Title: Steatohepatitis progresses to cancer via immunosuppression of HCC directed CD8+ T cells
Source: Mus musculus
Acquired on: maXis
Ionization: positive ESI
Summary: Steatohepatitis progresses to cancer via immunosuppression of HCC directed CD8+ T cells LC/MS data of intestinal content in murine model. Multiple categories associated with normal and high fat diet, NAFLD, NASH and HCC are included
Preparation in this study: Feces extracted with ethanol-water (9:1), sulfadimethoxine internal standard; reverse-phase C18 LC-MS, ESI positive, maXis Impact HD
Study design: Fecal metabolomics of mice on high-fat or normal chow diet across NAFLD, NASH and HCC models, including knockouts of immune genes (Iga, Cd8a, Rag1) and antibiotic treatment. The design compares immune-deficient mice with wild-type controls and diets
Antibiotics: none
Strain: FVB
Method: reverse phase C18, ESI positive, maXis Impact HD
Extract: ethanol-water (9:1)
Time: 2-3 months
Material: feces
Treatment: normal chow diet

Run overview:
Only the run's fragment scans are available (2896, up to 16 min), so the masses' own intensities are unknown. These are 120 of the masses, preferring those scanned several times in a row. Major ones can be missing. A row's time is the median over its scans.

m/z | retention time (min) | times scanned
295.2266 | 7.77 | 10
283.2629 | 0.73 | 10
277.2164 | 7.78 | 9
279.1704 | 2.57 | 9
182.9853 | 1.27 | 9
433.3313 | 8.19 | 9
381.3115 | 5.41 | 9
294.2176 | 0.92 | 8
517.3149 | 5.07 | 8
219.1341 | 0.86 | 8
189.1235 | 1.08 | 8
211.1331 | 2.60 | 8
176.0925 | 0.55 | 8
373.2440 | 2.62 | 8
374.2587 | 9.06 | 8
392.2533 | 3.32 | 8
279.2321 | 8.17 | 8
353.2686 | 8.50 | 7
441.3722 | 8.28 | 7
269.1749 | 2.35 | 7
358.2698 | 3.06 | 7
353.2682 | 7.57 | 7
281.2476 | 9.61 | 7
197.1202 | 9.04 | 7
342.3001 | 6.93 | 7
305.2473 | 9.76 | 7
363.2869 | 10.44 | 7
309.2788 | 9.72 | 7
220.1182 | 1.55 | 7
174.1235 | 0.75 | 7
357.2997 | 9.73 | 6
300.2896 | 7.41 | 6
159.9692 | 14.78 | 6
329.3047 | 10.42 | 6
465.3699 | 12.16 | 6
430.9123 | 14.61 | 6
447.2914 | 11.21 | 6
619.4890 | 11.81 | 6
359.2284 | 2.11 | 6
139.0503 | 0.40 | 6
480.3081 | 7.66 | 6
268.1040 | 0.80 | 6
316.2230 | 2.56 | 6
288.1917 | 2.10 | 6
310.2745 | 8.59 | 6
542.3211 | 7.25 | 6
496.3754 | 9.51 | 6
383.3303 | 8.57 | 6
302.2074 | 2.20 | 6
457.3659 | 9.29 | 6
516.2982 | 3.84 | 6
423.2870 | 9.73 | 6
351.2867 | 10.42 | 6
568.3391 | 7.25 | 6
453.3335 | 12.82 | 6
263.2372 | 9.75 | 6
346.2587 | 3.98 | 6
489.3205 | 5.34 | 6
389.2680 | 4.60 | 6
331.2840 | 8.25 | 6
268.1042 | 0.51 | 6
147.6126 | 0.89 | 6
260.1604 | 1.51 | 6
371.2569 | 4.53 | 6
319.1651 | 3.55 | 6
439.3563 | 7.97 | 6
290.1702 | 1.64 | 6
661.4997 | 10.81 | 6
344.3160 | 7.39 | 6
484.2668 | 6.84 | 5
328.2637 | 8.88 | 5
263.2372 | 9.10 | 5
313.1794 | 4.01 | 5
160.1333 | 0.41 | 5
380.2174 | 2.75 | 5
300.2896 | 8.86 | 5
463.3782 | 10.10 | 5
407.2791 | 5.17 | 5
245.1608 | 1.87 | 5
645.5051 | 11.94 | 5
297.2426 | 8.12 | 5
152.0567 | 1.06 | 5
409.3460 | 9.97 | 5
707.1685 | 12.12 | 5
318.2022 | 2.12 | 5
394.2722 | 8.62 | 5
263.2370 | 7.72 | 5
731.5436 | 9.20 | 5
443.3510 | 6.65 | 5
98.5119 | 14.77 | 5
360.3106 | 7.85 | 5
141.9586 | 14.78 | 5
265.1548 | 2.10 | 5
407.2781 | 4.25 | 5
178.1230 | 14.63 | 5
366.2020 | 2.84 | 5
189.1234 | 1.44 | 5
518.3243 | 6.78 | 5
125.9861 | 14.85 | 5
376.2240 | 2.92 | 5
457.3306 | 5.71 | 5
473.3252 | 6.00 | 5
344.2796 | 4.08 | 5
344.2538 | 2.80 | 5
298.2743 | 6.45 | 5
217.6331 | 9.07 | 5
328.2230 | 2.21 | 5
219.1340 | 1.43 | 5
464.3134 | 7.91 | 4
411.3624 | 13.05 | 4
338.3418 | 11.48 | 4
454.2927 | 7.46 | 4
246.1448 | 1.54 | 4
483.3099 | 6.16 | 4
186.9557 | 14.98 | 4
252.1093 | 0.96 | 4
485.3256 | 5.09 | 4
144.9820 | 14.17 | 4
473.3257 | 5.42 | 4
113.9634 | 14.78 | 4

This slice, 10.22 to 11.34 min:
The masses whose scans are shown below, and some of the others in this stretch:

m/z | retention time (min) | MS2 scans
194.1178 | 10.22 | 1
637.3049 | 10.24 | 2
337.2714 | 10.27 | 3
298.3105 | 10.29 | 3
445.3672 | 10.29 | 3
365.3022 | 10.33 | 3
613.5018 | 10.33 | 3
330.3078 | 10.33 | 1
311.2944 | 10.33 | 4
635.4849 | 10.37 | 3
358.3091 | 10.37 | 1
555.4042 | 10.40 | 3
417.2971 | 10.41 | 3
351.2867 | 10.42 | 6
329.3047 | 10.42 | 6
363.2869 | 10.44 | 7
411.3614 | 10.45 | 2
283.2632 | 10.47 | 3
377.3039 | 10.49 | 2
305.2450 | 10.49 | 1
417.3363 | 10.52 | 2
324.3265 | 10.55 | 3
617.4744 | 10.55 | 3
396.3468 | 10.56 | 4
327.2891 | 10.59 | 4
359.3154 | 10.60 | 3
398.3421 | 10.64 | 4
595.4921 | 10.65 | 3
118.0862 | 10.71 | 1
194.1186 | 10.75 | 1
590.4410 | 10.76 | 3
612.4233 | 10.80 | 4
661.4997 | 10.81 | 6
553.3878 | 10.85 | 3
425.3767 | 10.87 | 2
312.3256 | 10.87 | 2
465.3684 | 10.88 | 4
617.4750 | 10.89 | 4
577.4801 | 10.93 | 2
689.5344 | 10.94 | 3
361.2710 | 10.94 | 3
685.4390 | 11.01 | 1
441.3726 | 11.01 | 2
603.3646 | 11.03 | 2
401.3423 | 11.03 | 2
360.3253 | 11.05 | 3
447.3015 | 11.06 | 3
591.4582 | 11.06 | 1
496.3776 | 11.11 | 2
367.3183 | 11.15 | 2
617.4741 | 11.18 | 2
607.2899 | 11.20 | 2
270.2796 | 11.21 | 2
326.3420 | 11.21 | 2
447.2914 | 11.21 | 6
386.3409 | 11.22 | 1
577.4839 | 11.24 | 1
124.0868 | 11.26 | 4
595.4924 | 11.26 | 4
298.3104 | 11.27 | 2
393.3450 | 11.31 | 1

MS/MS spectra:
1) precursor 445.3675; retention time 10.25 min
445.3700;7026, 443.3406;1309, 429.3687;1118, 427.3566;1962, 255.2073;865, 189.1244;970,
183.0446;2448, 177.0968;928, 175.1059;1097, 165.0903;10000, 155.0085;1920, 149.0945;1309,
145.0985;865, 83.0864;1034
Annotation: The ion is C29H49O3+. Confidence 0.95. Likely class: Prenol lipids.

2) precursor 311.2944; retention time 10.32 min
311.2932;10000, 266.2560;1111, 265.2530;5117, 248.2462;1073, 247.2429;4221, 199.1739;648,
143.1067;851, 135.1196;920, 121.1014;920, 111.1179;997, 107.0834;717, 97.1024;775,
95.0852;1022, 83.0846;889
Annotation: Peaks explained: 265.2530 C18H33O+, 247.2429 C18H31+. C20H39O2+; most likely C20H38O2 as [M+H]+. No structure assigned. Confidence 0.95. Likely class: Fatty Acyls.

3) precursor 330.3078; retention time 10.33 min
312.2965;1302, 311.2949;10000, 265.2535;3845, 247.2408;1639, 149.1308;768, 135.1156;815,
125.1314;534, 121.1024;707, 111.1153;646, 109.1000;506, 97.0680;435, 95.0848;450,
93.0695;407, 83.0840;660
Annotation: Tentative composition C20H41O3+. What was isolated is the M+1 isotope of that ion. Confidence 0.89.

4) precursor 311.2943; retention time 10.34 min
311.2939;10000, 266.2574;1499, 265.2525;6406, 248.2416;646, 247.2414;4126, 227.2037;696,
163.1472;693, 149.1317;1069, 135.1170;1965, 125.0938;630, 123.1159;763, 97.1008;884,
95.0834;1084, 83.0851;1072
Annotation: Fragment formulas: 265.2525 C18H33O+, 247.2414 C18H31+, 149.1317 C11H17+, 135.1170 C10H15+, 97.1008 C7H13+, 83.0851 C6H11+. C20H39O2+; most likely C20H38O2 as [M+H]+. No structure assigned. Confidence 0.97.

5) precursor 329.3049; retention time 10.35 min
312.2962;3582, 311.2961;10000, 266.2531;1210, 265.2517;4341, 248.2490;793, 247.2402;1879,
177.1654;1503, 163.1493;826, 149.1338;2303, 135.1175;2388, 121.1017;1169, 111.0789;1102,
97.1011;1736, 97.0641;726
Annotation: C20H41O3+; most likely C20H40O3 as [M+H]+. No structure assigned. Confidence 0.97. Likely class: Fatty Acyls.
Possible structures for C20H40O3 [M+H]+ (probability):
- ethyl 12-hydroxyoctadecanoate, CCCCCCC(O)CCCCCCCCCCC(=O)OCC, p=0.09
- ethyl 10-hydroxyoctadecanoate, CCCCCCCCC(O)CCCCCCCCC(=O)OCC, p=0.07
- ethyl 9-hydroxyoctadecanoate, CCCCCCCCCC(O)CCCCCCCC(=O)OCC, p=0.06
- none of these, p=0.78

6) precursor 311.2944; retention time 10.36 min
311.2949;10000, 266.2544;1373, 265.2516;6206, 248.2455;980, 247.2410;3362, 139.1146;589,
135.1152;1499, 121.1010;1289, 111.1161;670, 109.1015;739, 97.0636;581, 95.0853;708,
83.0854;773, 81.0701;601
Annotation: C20H39O2+; most likely C20H38O2 as [M+H]+. No structure assigned. Confidence 0.97. Likely class: Fatty Acyls.

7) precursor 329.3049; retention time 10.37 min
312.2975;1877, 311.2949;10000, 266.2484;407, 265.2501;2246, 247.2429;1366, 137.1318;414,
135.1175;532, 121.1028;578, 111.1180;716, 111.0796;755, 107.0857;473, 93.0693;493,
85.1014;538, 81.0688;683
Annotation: Peaks explained: 311.2949 C20H39O2+, 247.2429 C18H31+, 111.0796 C7H11O+. C20H41O3+; most likely C20H40O3 as [M+H]+. No structure assigned. Confidence 0.96. Likely class: Fatty Acyls.
Possible structures for C20H40O3 [M+H]+ (probability):
- ethyl 12-hydroxyoctadecanoate, CCCCCCC(O)CCCCCCCCCCC(=O)OCC, p=0.09
- ethyl 10-hydroxyoctadecanoate, CCCCCCCCC(O)CCCCCCCCC(=O)OCC, p=0.07
- ethyl 9-hydroxyoctadecanoate, CCCCCCCCCC(O)CCCCCCCC(=O)OCC, p=0.06
- none of these, p=0.78

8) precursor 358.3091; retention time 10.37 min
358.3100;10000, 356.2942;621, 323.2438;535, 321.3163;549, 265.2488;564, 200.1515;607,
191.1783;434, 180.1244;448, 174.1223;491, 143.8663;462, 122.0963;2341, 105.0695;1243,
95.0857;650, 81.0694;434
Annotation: Tentative composition C24H40NO+. A better scan would help confirm this.

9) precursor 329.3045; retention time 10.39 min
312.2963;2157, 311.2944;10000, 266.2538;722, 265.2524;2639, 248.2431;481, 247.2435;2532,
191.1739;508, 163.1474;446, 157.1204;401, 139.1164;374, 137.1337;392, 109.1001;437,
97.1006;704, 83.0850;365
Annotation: Assigned ions: 311.2944 C20H39O2+, 265.2524 C18H33O+, 97.1006 C7H13+. C20H41O3+; most likely C20H40O3 as [M+H]+. No structure assigned. Confidence 0.95.
Possible structures for C20H40O3 [M+H]+ (probability):
- ethyl 12-hydroxyoctadecanoate, CCCCCCC(O)CCCCCCCCCCC(=O)OCC, p=0.09
- ethyl 10-hydroxyoctadecanoate, CCCCCCCCC(O)CCCCCCCCC(=O)OCC, p=0.07
- ethyl 9-hydroxyoctadecanoate, CCCCCCCCCC(O)CCCCCCCC(=O)OCC, p=0.06
- none of these, p=0.78

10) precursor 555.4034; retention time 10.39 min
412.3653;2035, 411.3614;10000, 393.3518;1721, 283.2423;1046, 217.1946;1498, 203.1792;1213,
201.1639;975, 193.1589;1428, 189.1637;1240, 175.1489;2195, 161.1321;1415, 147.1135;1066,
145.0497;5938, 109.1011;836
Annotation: Precursor loses C6H10O5 to 393.3518. Tentative composition C35H55O5+. Confidence 0.55.

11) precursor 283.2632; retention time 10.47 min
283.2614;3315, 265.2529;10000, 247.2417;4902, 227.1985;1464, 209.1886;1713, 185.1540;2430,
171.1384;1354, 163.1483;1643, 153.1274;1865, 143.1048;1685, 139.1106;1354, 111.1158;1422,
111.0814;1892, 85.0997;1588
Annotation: The ion is C18H35O2+. Confidence 1.00.

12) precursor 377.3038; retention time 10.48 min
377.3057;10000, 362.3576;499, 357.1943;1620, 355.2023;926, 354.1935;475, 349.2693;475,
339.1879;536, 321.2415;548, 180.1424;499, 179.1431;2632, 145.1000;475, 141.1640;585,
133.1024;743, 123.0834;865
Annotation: Precursor loses C4H8 to 321.2415. Fragment formulas: 321.2415 C20H33O3+, 179.1431 C12H19O+, 141.1640 C10H21+. Tentative composition C24H41O3+.

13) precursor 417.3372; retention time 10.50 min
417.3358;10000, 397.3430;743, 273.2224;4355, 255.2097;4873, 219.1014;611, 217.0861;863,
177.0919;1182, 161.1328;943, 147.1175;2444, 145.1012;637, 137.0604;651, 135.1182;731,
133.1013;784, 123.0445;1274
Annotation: Peaks explained: 273.2224 C19H29O+, 255.2097 C19H27+, 147.1175 C11H15+, 123.0445 C7H7O2+. The ion is C27H45O3+. Confidence 0.99.
Possible structures for C27H44O3 [M+H]+ (probability):
- Tigogenin, CC1CCC2(OC1)OC1CC3C4CCC5CC(O)CCC5(C)C4CCC3(C)C1C2C, p=0.26
- CC1CCC2(OC1)OC1CC3C4CCC5CCC(O)CC5(C)C4CCC3(C)C1C2C, p=0.17
- CC1=C(CCC(C)CO)OC2CC3C4CCC5CC(O)CCC5(C)C4CCC3(C)C12, p=0.09
- CC1CCC2(OC1)OC1CC3C4CCC5CCCCC5(C)C4CC(O)C3(C)C1C2C, p=0.07
- CC1COC(C2OC3CC4C5CCC6CC(O)CCC6(C)C5CCC4(C)C3C2C)C1, p=0.05
- none of these, p=0.36

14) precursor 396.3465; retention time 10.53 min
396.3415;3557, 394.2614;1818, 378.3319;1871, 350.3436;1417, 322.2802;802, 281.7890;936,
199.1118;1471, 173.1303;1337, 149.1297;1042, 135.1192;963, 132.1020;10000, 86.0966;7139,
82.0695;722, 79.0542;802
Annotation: Tentatively the lipid FA 18:1 amide of leucine (C24H45NO3, [M+H]+). Confidence 0.58.

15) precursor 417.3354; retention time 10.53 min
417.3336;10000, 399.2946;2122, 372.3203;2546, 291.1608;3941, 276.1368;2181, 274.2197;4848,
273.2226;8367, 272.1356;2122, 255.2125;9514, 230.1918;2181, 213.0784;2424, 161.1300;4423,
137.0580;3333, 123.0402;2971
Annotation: Tentative composition C27H45O3+. Some main peaks are unassigned, so the spectrum may be mixed.

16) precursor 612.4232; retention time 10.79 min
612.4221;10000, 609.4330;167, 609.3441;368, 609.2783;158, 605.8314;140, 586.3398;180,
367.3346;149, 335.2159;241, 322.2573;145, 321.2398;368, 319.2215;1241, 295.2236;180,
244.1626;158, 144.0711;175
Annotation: Tentative composition C35H59NNaO6+. This ion alone may not settle the call.

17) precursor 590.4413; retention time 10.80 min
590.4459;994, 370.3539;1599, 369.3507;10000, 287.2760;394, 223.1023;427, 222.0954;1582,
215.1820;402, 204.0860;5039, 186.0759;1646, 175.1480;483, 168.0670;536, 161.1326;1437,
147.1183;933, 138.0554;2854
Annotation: Fragments: 369.3507 C27H45+, 204.0860 C8H14NO5+, 186.0759 C8H12NO4+, 138.0554 C7H8NO2+. Tentatively CC(=O)NC1C(OC2CCC3(C)C(=CCC4C3CCC3(C)C(C(C)CCCC(C)C)CCC43)C2)OC(CO)C(O)C1O (C35H59NO6, [M+H]+). Confidence 0.70.
Possible structures for C35H59NO6 [M+H]+ (probability):
- CC(=O)NC1C(OC2CCC3(C)C(=CCC4C3CCC3(C)C(C(C)CCCC(C)C)CCC43)C2)OC(CO)C(O)C1O, p=0.70
- none of these, p=0.30

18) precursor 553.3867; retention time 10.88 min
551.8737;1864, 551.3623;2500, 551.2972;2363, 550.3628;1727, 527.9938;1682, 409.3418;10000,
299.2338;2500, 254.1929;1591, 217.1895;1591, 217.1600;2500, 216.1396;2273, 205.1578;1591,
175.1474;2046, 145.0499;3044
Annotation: Tentative composition C35H53O5+. A better scan would help confirm this. Some main peaks are unassigned, so the spectrum may be mixed.

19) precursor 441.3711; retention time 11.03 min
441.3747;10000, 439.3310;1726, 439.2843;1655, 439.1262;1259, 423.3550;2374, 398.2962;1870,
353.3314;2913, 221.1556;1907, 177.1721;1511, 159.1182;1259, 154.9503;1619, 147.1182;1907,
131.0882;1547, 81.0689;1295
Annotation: Tentative composition C30H49O2+. A better scan would help confirm this.

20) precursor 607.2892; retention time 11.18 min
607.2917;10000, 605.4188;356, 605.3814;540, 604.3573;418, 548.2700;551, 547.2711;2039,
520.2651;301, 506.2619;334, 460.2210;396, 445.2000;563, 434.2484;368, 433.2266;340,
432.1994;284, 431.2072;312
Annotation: Tentative composition C33H44NaO9+. A better scan would help confirm this.

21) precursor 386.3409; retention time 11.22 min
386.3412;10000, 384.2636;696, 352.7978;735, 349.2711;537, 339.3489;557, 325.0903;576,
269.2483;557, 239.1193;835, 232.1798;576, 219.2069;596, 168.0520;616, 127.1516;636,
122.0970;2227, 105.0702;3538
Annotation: Tentative composition C26H44NO+.

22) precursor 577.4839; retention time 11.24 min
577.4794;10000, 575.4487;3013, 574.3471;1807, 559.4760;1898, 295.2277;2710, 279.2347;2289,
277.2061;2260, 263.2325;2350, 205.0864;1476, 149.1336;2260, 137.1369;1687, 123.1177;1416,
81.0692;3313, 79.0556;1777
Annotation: Assigned ions: 295.2277 C18H31O3+, 205.0864 C12H13O3+, 123.1177 C9H15+, 81.0692 C6H9+. Tentative composition C36H65O5+.

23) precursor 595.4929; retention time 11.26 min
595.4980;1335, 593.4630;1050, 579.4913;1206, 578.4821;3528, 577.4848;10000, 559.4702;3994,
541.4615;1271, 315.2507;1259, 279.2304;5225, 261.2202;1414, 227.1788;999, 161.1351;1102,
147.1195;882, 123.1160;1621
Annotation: Precursor loses H2O to 577.4848, 2 H2O to 559.4702, 3 H2O to 541.4615. Peaks explained: 577.4848 C36H65O5+, 559.4702 C36H63O4+, 541.4615 C36H61O3+, 279.2304 C18H31O2+, 261.2202 C18H29O+, 123.1160 C9H15+. C36H67O6+; most likely C36H66O6 as [M+H]+. No structure assigned. Confidence 0.79.

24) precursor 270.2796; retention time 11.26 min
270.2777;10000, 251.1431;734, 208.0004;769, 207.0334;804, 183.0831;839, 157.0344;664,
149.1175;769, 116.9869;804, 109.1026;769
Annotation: Tentative composition C17H36NO+. A better scan would help confirm this.

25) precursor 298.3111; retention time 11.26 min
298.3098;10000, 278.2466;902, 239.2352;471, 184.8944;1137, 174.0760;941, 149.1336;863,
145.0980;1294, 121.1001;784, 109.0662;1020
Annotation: Tentative composition C19H40NO+.

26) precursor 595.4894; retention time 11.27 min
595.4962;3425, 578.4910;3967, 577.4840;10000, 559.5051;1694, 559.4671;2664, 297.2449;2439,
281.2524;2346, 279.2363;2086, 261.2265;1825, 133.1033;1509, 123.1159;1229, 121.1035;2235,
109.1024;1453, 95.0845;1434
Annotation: Precursor loses 2 H2O to 559.4671. The ion is C36H67O6+. A better scan would help confirm this.

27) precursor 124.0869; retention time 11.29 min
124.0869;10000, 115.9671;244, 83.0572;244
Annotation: The ion is C6H10N3+. A better scan would help confirm this.

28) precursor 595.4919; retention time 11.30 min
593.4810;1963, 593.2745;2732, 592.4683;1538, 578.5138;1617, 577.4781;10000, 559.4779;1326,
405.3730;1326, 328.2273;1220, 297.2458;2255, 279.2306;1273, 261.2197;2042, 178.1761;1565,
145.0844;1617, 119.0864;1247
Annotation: Tentative composition C36H67O6+. A better scan would help confirm this.

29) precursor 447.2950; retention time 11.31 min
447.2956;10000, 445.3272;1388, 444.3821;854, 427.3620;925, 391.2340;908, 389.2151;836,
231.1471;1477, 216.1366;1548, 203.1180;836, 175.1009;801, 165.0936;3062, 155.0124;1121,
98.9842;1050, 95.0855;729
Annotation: Precursor loses C4H8 to 391.2340. Small ions: 95.0855 C7H11+. No confident formula. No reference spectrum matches.

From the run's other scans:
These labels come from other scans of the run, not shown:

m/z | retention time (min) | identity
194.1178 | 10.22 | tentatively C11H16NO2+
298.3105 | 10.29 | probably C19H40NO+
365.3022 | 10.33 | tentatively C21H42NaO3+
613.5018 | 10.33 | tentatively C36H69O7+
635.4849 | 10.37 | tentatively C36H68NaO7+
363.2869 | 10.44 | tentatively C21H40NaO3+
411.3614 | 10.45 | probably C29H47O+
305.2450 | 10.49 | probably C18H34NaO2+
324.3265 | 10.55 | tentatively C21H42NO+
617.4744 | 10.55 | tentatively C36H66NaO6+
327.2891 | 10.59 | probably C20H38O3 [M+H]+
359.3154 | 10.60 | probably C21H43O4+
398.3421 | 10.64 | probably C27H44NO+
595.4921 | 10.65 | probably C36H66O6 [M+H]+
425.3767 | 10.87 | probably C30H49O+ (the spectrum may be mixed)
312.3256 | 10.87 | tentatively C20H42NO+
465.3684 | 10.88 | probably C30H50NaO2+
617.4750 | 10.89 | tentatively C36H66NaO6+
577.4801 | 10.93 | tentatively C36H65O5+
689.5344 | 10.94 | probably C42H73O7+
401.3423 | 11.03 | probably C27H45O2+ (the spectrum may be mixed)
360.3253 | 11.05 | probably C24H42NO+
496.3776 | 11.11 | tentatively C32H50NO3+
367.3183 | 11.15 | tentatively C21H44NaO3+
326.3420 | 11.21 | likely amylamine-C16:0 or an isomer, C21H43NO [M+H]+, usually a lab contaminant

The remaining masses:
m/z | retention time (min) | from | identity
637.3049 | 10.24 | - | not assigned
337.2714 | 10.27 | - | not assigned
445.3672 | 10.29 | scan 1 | C29H49O3+
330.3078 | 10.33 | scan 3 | perhaps an isotope peak of C20H41O3+
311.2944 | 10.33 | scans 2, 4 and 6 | probably C20H38O2 [M+H]+
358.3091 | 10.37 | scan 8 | tentatively C24H40NO+
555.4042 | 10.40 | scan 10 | tentatively C35H55O5+
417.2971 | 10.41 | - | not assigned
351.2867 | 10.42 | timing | probably [M+Na]+ of the molecule that gives 329.3047 (C20H40O3)
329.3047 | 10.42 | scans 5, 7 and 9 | probably C20H40O3 [M+H]+
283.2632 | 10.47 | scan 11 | C18H35O2+
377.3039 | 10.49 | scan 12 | tentatively C24H41O3+
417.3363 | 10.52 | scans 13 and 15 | C27H45O3+
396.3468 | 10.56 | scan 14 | tentatively FA 18:1 amide of leucine, C24H45NO3 [M+H]+
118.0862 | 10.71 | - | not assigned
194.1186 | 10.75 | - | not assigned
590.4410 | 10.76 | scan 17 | tentatively CC(=O)NC1C(OC2CCC3(C)C(=CCC4C3CCC3(C)C(C(C)CCCC(C)C)CCC43)C2)OC(CO)C(O)C1O, C35H59NO6 [M+H]+
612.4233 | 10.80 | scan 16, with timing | probably [M+Na]+ of the molecule that gives 590.4410 (C35H59NO6)
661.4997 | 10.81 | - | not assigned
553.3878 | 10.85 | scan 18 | tentatively C35H53O5+ (the spectrum may be mixed)
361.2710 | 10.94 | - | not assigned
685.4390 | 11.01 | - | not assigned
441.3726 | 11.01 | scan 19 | tentatively C30H49O2+
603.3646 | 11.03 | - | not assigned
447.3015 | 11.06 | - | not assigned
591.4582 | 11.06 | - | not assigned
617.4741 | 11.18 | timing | probably [M+Na]+ of the molecule that gives 595.4924 (C36H66O6)
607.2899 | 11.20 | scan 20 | tentatively C33H44NaO9+
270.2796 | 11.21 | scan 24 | tentatively C17H36NO+
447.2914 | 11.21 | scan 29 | not assigned
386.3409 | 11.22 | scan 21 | tentatively C26H44NO+
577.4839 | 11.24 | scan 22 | tentatively C36H65O5+
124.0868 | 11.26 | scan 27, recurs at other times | probably C6H10N3+ (perhaps background, or a peak's tail)
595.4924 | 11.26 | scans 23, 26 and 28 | probably C36H66O6 [M+H]+
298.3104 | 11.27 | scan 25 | tentatively C19H40NO+
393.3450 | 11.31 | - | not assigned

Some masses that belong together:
- At 10.42 min, 2 masses probably come from one molecule, C20H40O3: 329.3047 [M+H]+ and 351.2867 [M+Na]+.
- At 10.76 min, 2 masses probably come from one molecule, tentatively CC(=O)NC1C(OC2CCC3(C)C(=CCC4C3CCC3(C)C(C(C)CCCC(C)C)CCC43)C2)OC(CO)C(O)C1O (C35H59NO6): 590.4410 [M+H]+ and 612.4233 [M+Na]+.
- At 11.26 min, 2 masses probably come from one molecule, C36H66O6: 595.4924 [M+H]+ and 617.4741 [M+Na]+.